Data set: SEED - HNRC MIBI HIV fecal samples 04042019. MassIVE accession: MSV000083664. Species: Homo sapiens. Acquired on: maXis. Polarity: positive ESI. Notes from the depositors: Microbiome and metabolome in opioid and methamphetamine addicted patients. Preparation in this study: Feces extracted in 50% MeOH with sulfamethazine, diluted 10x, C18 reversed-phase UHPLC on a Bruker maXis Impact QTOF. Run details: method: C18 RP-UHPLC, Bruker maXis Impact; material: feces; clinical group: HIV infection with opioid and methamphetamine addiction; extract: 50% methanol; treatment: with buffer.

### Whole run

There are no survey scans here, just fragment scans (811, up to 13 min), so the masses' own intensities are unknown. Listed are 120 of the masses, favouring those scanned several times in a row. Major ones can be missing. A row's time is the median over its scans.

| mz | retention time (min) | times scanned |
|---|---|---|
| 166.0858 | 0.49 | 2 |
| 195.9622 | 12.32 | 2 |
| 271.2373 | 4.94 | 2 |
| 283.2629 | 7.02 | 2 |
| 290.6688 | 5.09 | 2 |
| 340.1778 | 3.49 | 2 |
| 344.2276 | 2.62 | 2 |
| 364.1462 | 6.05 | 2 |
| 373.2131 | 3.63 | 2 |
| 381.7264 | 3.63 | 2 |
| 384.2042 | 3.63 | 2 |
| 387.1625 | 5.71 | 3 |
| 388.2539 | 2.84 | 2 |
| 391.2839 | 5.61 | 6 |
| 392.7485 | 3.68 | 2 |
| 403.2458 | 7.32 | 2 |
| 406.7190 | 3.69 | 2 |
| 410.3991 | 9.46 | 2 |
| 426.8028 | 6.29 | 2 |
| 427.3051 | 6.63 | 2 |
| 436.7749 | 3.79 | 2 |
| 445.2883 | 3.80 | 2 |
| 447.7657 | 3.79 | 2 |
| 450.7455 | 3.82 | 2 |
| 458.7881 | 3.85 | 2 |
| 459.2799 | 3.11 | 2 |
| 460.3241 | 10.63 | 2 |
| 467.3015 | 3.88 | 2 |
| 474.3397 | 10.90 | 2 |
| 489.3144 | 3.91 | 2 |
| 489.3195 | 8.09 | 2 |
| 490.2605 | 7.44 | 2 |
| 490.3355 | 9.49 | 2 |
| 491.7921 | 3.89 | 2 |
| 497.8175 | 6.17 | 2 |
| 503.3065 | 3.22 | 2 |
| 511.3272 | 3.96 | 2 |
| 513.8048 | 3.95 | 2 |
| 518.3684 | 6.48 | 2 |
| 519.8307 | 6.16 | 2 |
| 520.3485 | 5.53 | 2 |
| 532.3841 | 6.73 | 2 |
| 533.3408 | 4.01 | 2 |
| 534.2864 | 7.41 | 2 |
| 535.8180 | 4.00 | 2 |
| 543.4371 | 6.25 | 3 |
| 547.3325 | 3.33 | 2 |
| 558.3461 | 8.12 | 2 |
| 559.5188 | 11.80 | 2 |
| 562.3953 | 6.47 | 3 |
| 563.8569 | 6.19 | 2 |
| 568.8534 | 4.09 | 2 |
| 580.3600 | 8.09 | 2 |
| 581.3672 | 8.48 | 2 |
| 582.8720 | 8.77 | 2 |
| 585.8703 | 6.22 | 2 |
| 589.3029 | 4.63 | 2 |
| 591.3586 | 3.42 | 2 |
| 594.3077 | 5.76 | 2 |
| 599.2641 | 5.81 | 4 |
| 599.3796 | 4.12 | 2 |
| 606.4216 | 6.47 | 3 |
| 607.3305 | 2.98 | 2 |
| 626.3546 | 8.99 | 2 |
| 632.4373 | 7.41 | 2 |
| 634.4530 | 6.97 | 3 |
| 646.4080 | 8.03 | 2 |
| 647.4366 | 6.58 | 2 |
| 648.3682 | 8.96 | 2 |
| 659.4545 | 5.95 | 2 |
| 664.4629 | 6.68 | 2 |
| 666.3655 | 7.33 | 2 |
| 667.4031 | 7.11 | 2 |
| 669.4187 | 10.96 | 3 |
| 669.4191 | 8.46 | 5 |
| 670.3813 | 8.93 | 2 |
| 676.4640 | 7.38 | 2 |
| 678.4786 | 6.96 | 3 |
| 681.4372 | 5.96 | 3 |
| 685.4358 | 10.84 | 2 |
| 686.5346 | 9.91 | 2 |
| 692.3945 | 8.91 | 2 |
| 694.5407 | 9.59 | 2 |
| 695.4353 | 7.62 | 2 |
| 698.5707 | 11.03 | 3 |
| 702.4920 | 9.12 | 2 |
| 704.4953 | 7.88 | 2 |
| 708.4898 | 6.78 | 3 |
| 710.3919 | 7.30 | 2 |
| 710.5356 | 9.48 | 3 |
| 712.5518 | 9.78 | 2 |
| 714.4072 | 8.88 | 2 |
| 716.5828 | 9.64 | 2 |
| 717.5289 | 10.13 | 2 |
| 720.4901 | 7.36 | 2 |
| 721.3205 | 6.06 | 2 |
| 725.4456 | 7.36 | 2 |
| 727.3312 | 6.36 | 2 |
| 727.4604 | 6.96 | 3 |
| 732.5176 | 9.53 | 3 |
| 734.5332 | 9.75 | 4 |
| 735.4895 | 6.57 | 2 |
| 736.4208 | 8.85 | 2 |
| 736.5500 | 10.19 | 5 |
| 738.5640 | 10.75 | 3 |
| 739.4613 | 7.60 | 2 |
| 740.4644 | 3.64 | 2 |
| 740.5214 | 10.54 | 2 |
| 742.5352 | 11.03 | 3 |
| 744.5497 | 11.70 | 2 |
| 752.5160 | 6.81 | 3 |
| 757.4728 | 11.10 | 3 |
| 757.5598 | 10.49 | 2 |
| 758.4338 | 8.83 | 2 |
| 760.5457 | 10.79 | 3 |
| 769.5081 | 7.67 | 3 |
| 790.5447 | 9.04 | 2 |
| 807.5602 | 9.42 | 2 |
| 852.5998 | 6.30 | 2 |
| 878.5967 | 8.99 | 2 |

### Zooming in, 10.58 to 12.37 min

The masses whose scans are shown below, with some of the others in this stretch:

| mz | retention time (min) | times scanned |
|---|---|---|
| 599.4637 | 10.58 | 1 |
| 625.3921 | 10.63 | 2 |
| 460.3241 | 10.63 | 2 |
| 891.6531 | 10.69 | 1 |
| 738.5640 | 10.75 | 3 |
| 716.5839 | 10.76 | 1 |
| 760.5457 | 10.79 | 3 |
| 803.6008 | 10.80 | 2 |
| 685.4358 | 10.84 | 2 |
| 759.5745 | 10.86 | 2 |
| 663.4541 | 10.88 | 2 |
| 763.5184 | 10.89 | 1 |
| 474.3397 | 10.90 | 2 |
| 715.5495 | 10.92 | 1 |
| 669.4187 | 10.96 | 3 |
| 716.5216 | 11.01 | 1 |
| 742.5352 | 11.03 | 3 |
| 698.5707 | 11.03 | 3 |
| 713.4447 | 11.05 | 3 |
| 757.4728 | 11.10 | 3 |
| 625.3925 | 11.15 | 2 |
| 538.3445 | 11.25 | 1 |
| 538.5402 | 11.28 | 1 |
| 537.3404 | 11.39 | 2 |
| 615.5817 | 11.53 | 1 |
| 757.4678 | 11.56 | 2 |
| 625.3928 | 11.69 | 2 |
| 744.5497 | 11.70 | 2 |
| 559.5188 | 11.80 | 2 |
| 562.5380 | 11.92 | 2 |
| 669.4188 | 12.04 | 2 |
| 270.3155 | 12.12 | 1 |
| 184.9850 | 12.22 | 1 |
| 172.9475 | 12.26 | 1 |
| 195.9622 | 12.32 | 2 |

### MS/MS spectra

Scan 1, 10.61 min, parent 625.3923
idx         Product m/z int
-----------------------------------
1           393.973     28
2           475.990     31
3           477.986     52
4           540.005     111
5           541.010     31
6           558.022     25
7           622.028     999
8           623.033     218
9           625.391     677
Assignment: Tentative composition C32H58NaO10+. Another ion of the same compound would help confirm this. Much of the strong signal is not assigned to this ion.

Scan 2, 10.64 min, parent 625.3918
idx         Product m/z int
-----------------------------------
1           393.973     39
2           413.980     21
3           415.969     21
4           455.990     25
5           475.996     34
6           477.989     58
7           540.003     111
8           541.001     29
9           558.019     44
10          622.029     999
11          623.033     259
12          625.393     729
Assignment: Tentative composition C32H58NaO10+. Another ion of the same compound would help confirm this. Much of the strong signal is not assigned to this ion.

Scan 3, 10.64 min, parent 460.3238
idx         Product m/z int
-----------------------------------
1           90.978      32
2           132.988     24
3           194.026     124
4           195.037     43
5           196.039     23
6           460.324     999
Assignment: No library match. Ranked ion formulas (unconfirmed): C22H47NNaO7+, score 0.09.

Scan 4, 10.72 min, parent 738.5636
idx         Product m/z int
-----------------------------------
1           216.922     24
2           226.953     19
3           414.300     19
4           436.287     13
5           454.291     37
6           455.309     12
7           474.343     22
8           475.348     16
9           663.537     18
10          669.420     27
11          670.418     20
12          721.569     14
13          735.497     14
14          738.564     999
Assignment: Tentative composition C44H77NNaO6+. Another ion of the same compound would help confirm this.

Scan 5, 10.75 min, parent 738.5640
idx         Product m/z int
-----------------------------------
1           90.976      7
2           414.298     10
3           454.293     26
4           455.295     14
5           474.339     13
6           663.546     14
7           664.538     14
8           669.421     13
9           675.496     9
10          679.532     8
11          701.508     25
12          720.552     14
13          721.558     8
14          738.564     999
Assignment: Tentatively CCCCCCCCCCCCCCCCCC(=O)OC1CCC2(C)C(CCC3C2CC(O)C2(C)C(C(C)CCC(=O)NCC(=O)O)CCC32)C1 or a related isomer (C44H77NO6, [M+Na]+). Confidence 0.53. Likely class: Steroids and steroid derivatives. Another ion of the same compound would help confirm this.

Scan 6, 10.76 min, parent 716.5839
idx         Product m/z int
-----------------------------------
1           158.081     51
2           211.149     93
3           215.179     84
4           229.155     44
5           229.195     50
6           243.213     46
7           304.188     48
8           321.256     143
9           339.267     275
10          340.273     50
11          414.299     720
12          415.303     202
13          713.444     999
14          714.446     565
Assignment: Elutes with scan 5, and the two masses fit one molecule, C44H77NO6, as [M+Na]+ there and [M+H]+ here. The ion is then C44H78NO6+.

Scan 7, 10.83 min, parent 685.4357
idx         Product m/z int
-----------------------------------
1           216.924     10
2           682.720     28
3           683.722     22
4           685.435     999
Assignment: Composition C42H63NaO4P+; not identified further. Another ion of the same compound would help confirm this.

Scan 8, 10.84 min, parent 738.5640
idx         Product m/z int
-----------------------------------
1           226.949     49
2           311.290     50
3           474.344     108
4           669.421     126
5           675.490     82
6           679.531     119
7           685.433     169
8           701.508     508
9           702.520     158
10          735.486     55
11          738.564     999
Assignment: Tentative composition C44H77NNaO6+. Another ion of the same compound would help confirm this.

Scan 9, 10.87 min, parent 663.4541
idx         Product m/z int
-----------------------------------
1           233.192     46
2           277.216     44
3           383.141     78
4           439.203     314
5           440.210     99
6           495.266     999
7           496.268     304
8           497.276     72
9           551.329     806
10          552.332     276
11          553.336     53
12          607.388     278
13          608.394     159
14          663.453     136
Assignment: Neutral formula C42H63O4P ([M+H]+); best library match Tris(2,4-di-tert-butylphenyl)phosphate, SMILES CC(C)(C)c1ccc(OP(=O)(Oc2ccc(C(C)(C)C)cc2C(C)(C)C)Oc2ccc(C(C)(C)C)cc2C(C)(C)C)c(C(C)(C)C)c1. Class: Organic phosphoric acids and derivatives.

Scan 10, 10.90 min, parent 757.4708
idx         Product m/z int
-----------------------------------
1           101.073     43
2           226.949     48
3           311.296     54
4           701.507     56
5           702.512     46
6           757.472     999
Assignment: Tentative composition C38H70NaO13+. Another ion of the same compound would help confirm this.

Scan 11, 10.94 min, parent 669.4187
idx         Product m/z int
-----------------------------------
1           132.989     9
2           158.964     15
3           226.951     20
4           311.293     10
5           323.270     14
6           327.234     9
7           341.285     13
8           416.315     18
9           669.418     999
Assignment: Composition C34H62NaO11+; not identified further. Another ion of the same compound would help confirm this.

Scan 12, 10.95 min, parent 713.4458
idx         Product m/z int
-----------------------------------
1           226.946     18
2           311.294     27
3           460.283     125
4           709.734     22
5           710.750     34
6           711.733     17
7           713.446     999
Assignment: Tentative composition C36H66NaO12+. Another ion of the same compound would help confirm this.

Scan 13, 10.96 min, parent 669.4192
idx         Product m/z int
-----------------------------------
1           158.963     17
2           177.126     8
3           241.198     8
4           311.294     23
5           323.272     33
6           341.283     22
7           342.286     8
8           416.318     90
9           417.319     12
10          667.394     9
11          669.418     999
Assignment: Composition C34H62NaO11+; not identified further. Another ion of the same compound would help confirm this.

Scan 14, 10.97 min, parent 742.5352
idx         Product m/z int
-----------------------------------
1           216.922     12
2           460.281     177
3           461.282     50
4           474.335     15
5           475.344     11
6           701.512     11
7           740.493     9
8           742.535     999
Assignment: Tentative composition C39H78NNaO8P+. A better scan would help confirm this. Confidence 0.71.

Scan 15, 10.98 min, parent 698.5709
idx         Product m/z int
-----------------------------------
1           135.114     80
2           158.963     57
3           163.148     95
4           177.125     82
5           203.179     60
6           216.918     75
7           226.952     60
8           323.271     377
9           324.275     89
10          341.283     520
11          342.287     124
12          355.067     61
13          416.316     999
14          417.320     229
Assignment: Tentatively CCCCCCCCC=CCCCCCCCC(=O)OC1CCC2(C)C(CCC3C2CCC2(C)C(C(C)CCC(=O)NCC(=O)O)CCC32)C1 or a related isomer (C44H75NO5, [M+H]+). Confidence 0.63. Likely class: Steroids and steroid derivatives.

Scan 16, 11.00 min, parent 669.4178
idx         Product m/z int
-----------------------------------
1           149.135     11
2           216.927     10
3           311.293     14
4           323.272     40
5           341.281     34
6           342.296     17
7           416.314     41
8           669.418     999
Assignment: C34H62NaO11+; most likely C34H62O11 as [M+Na]+. No structure assigned. Another ion of the same compound would help confirm this. Confidence 0.85.

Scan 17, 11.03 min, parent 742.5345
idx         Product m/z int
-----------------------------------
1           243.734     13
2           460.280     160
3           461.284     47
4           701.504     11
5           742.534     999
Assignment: Elutes with scan 15, and the two masses fit one molecule, C44H75NO5, as [M+H]+ there and [M+2Na-H]+ here. Without that clue: Tentative composition C39H78NNaO8P+. A better scan would help confirm this. Confidence 0.73.

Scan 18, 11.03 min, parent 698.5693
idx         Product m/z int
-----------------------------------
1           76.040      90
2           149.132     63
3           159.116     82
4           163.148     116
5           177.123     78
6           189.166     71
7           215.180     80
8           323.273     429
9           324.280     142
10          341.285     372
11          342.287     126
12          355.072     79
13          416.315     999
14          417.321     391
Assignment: Tentatively CCCCCCCCC=CCCCCCCCC(=O)OC1CCC2(C)C(CCC3C2CCC2(C)C(C(C)CCC(=O)NCC(=O)O)CCC32)C1 or a related isomer (C44H75NO5, [M+H]+). Confidence 0.63. Likely class: Steroids and steroid derivatives.

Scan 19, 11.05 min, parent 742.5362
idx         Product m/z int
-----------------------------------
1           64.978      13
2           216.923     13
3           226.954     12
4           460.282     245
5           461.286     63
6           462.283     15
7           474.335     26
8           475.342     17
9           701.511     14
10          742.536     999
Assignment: Appears at about the same time as scan 15, and the two masses fit one molecule, C44H75NO5, as [M+H]+ there and [M+2Na-H]+ here. From this scan alone: Tentative composition C39H78NNaO8P+. A better scan would help confirm this. Confidence 0.73.

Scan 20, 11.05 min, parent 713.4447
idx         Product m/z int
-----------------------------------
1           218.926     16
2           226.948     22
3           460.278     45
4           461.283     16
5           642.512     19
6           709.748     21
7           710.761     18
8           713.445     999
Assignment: Tentative composition C36H66NaO12+. Another ion of the same compound would help confirm this.

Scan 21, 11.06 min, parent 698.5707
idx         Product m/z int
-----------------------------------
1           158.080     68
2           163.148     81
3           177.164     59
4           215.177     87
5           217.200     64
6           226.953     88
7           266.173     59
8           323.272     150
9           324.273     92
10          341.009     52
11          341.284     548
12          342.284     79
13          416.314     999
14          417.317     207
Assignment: Tentatively CCCCCCCCC=CCCCCCCCC(=O)OC1CCC2(C)C(CCC3C2CCC2(C)C(C(C)CCC(=O)NCC(=O)O)CCC32)C1 or a related isomer (C44H75NO5, [M+H]+). Confidence 0.63. Likely class: Steroids and steroid derivatives.

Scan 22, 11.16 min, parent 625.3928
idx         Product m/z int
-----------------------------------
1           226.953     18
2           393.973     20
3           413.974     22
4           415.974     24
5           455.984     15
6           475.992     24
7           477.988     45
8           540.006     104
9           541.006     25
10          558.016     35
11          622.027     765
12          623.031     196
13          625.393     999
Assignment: Tentative composition C32H58NaO10+. Another ion of the same compound would help confirm this. Much of the strong signal is not assigned to this ion.

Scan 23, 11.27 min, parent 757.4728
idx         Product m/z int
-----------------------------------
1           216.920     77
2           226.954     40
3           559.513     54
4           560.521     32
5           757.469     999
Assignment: Tentative composition C39H70N2O10P+. A better scan would help confirm this.

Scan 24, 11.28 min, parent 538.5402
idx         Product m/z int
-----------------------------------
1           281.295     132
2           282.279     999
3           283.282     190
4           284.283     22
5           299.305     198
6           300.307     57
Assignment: C34H69N2O2+; most likely C34H68N2O2 as [M+H]+. No structure assigned. The selected precursor is its M+1 isotope peak. Confidence 0.73.

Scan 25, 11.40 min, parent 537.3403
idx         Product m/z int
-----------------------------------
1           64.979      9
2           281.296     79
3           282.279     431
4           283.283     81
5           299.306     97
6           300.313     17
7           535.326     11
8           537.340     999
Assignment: Tentative composition C28H50NaO8+. Another ion of the same compound would help confirm this.

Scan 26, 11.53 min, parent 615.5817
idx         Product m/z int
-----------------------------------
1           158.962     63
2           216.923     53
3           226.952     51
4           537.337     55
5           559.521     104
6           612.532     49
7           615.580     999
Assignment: Reads as inorganic or metal-containing ion. Confidence 0.80.

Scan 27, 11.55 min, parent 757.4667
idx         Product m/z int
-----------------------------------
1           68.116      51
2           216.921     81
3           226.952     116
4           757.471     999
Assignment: Tentative composition C38H70NaO13+. Another ion of the same compound would help confirm this.

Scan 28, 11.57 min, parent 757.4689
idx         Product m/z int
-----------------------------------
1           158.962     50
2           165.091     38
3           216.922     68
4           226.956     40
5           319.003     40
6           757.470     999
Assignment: Composition C38H70NaO13+; not identified further. Another ion of the same compound would help confirm this.

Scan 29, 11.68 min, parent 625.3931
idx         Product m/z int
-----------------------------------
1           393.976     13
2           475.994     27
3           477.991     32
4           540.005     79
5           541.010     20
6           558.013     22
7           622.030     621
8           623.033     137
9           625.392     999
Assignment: Tentative composition C32H58NaO10+. Another ion of the same compound would help confirm this.

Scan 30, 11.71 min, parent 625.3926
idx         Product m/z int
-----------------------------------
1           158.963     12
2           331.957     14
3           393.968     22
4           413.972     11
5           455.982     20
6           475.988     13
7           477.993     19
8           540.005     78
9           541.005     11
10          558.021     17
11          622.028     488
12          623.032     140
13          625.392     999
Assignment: Tentative composition C32H58NaO10+. Another ion of the same compound would help confirm this.

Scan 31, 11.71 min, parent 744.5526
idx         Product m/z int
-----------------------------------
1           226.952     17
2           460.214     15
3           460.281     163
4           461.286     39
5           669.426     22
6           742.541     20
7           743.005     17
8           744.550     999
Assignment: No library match. Ranked ion formulas (unconfirmed): C41H79NO8P+, score 0.24.

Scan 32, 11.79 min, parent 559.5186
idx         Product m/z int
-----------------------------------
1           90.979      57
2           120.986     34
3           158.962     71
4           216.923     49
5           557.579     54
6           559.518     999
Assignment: Reads as inorganic or metal-containing ion. A better scan would help confirm this. Confidence 0.73.

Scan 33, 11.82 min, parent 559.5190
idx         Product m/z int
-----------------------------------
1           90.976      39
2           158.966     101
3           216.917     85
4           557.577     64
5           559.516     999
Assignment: Reads as inorganic or metal-containing ion. A better scan would help confirm this. Confidence 0.73.

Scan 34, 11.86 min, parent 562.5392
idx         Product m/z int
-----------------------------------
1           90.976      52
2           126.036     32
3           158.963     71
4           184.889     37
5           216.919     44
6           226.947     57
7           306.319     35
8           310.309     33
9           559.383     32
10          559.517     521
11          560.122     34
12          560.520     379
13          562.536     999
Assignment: Reads as inorganic or metal-containing ion. Confidence 0.80.

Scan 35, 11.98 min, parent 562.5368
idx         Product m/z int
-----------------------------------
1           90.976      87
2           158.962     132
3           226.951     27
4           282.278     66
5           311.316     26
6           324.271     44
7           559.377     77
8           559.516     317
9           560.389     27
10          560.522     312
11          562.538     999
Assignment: Reads as inorganic or metal-containing ion. Confidence 0.80.

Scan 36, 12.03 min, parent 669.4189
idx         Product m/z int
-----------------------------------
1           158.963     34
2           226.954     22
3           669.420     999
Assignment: Composition C34H62NaO11+; not identified further. Another ion of the same compound would help confirm this.

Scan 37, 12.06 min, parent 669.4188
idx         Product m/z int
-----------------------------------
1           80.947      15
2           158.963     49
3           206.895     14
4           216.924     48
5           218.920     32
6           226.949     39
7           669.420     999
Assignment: Tentative composition C34H62NaO11+. Another ion of the same compound would help confirm this.

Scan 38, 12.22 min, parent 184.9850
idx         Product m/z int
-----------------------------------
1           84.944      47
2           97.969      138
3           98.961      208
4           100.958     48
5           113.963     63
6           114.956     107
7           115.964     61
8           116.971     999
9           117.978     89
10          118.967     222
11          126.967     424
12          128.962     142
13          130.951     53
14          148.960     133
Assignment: Reads as inorganic or metal-containing ion. Confidence 0.80.

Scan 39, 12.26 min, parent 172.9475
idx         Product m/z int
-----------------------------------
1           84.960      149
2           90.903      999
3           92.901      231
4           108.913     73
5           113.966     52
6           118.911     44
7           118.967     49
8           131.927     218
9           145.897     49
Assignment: Reads as inorganic or metal-containing ion. Confidence 0.80.

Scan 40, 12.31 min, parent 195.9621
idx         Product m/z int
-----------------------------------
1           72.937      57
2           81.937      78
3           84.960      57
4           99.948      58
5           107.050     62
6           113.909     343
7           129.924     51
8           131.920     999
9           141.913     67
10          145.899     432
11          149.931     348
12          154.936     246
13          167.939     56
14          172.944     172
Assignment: Reads as inorganic or metal-containing ion. Confidence 0.80.

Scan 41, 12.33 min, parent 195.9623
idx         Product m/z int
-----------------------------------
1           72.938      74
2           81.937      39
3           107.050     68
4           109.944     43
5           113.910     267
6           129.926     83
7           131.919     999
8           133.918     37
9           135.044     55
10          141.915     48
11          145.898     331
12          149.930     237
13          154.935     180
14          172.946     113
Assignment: Reads as inorganic or metal-containing ion. Confidence 0.80.

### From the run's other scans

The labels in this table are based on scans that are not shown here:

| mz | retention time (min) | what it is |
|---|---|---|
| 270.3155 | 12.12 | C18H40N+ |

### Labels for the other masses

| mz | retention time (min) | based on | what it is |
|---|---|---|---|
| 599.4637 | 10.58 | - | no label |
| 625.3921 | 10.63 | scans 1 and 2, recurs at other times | tentatively C32H58NaO10+ (the spectrum may be mixed) (perhaps background, or a peak's tail) |
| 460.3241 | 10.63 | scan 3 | no label |
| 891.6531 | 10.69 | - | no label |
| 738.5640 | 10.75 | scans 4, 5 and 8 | tentatively CCCCCCCCCCCCCCCCCC(=O)OC1CCC2(C)C(CCC3C2CC(O)C2(C)C(C(C)CCC(=O)NCC(=O)O)CCC32)C1 or an isomer, C44H77NO6 [M+Na]+ |
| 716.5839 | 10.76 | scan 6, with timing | probably [M+H]+ of the molecule that gives 738.5640 (C44H77NO6) |
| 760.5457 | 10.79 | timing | probably [M+2Na-H]+ of the molecule that gives 738.5640 (C44H77NO6) |
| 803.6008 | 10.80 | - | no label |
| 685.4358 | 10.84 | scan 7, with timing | probably [M+Na]+ of the molecule that gives 663.4541 (putatively Tris(2,4-di-tert-butylphenyl)phosphate), usually a lab contaminant |
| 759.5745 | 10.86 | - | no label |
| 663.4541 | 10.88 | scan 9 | putatively Tris(2,4-di-tert-butylphenyl)phosphate, C42H63O4P [M+H]+, usually a lab contaminant |
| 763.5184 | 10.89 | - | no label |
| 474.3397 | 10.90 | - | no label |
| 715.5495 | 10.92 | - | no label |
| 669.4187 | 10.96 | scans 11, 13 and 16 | probably C34H62O11 [M+Na]+ |
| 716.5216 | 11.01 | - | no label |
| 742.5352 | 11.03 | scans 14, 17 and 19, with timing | tentatively C39H78NNaO8P+, though it may just be [M+2Na-H]+ of the molecule that gives 698.5707 (C44H75NO5) |
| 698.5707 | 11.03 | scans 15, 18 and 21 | tentatively CCCCCCCCC=CCCCCCCCC(=O)OC1CCC2(C)C(CCC3C2CCC2(C)C(C(C)CCC(=O)NCC(=O)O)CCC32)C1 or an isomer, C44H75NO5 [M+H]+ |
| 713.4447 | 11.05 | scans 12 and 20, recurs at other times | tentatively C36H66NaO12+ (perhaps background, or a peak's tail) |
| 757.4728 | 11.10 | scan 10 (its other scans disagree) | tentatively C38H70NaO13+ |
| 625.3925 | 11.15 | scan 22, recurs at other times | tentatively C32H58NaO10+ (the spectrum may be mixed) (perhaps background, or a peak's tail) |
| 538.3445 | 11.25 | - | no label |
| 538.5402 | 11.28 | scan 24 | perhaps an isotope peak of C34H69N2O2+ |
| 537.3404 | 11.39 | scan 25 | tentatively C28H50NaO8+ |
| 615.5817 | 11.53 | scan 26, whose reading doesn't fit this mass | no label |
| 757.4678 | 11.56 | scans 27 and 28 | tentatively C38H70NaO13+ |
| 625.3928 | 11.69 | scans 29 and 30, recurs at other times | tentatively C32H58NaO10+ (perhaps background, or a peak's tail) |
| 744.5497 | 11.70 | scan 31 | no label |
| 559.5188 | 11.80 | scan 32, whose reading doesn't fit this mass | no label |
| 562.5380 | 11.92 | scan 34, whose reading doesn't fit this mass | no label |
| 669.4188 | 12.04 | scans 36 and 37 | probably C34H62NaO11+ |
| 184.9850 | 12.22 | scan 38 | probably an inorganic or metal-containing ion |
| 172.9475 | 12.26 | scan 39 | probably an inorganic or metal-containing ion |
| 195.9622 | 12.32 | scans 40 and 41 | probably an inorganic or metal-containing ion |

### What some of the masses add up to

- At 10.75 min, 3 masses probably come from one molecule, tentatively CCCCCCCCCCCCCCCCCC(=O)OC1CCC2(C)C(CCC3C2CC(O)C2(C)C(C(C)CCC(=O)NCC(=O)O)CCC32)C1 or an isomer (C44H77NO6): 738.5640 [M+Na]+, 716.5839 [M+H]+ and 760.5457 [M+2Na-H]+.
- At 10.88 min, 2 masses probably come from one molecule, putatively Tris(2,4-di-tert-butylphenyl)phosphate (C42H63O4P), usually a lab contaminant: 663.4541 [M+H]+ and 685.4358 [M+Na]+.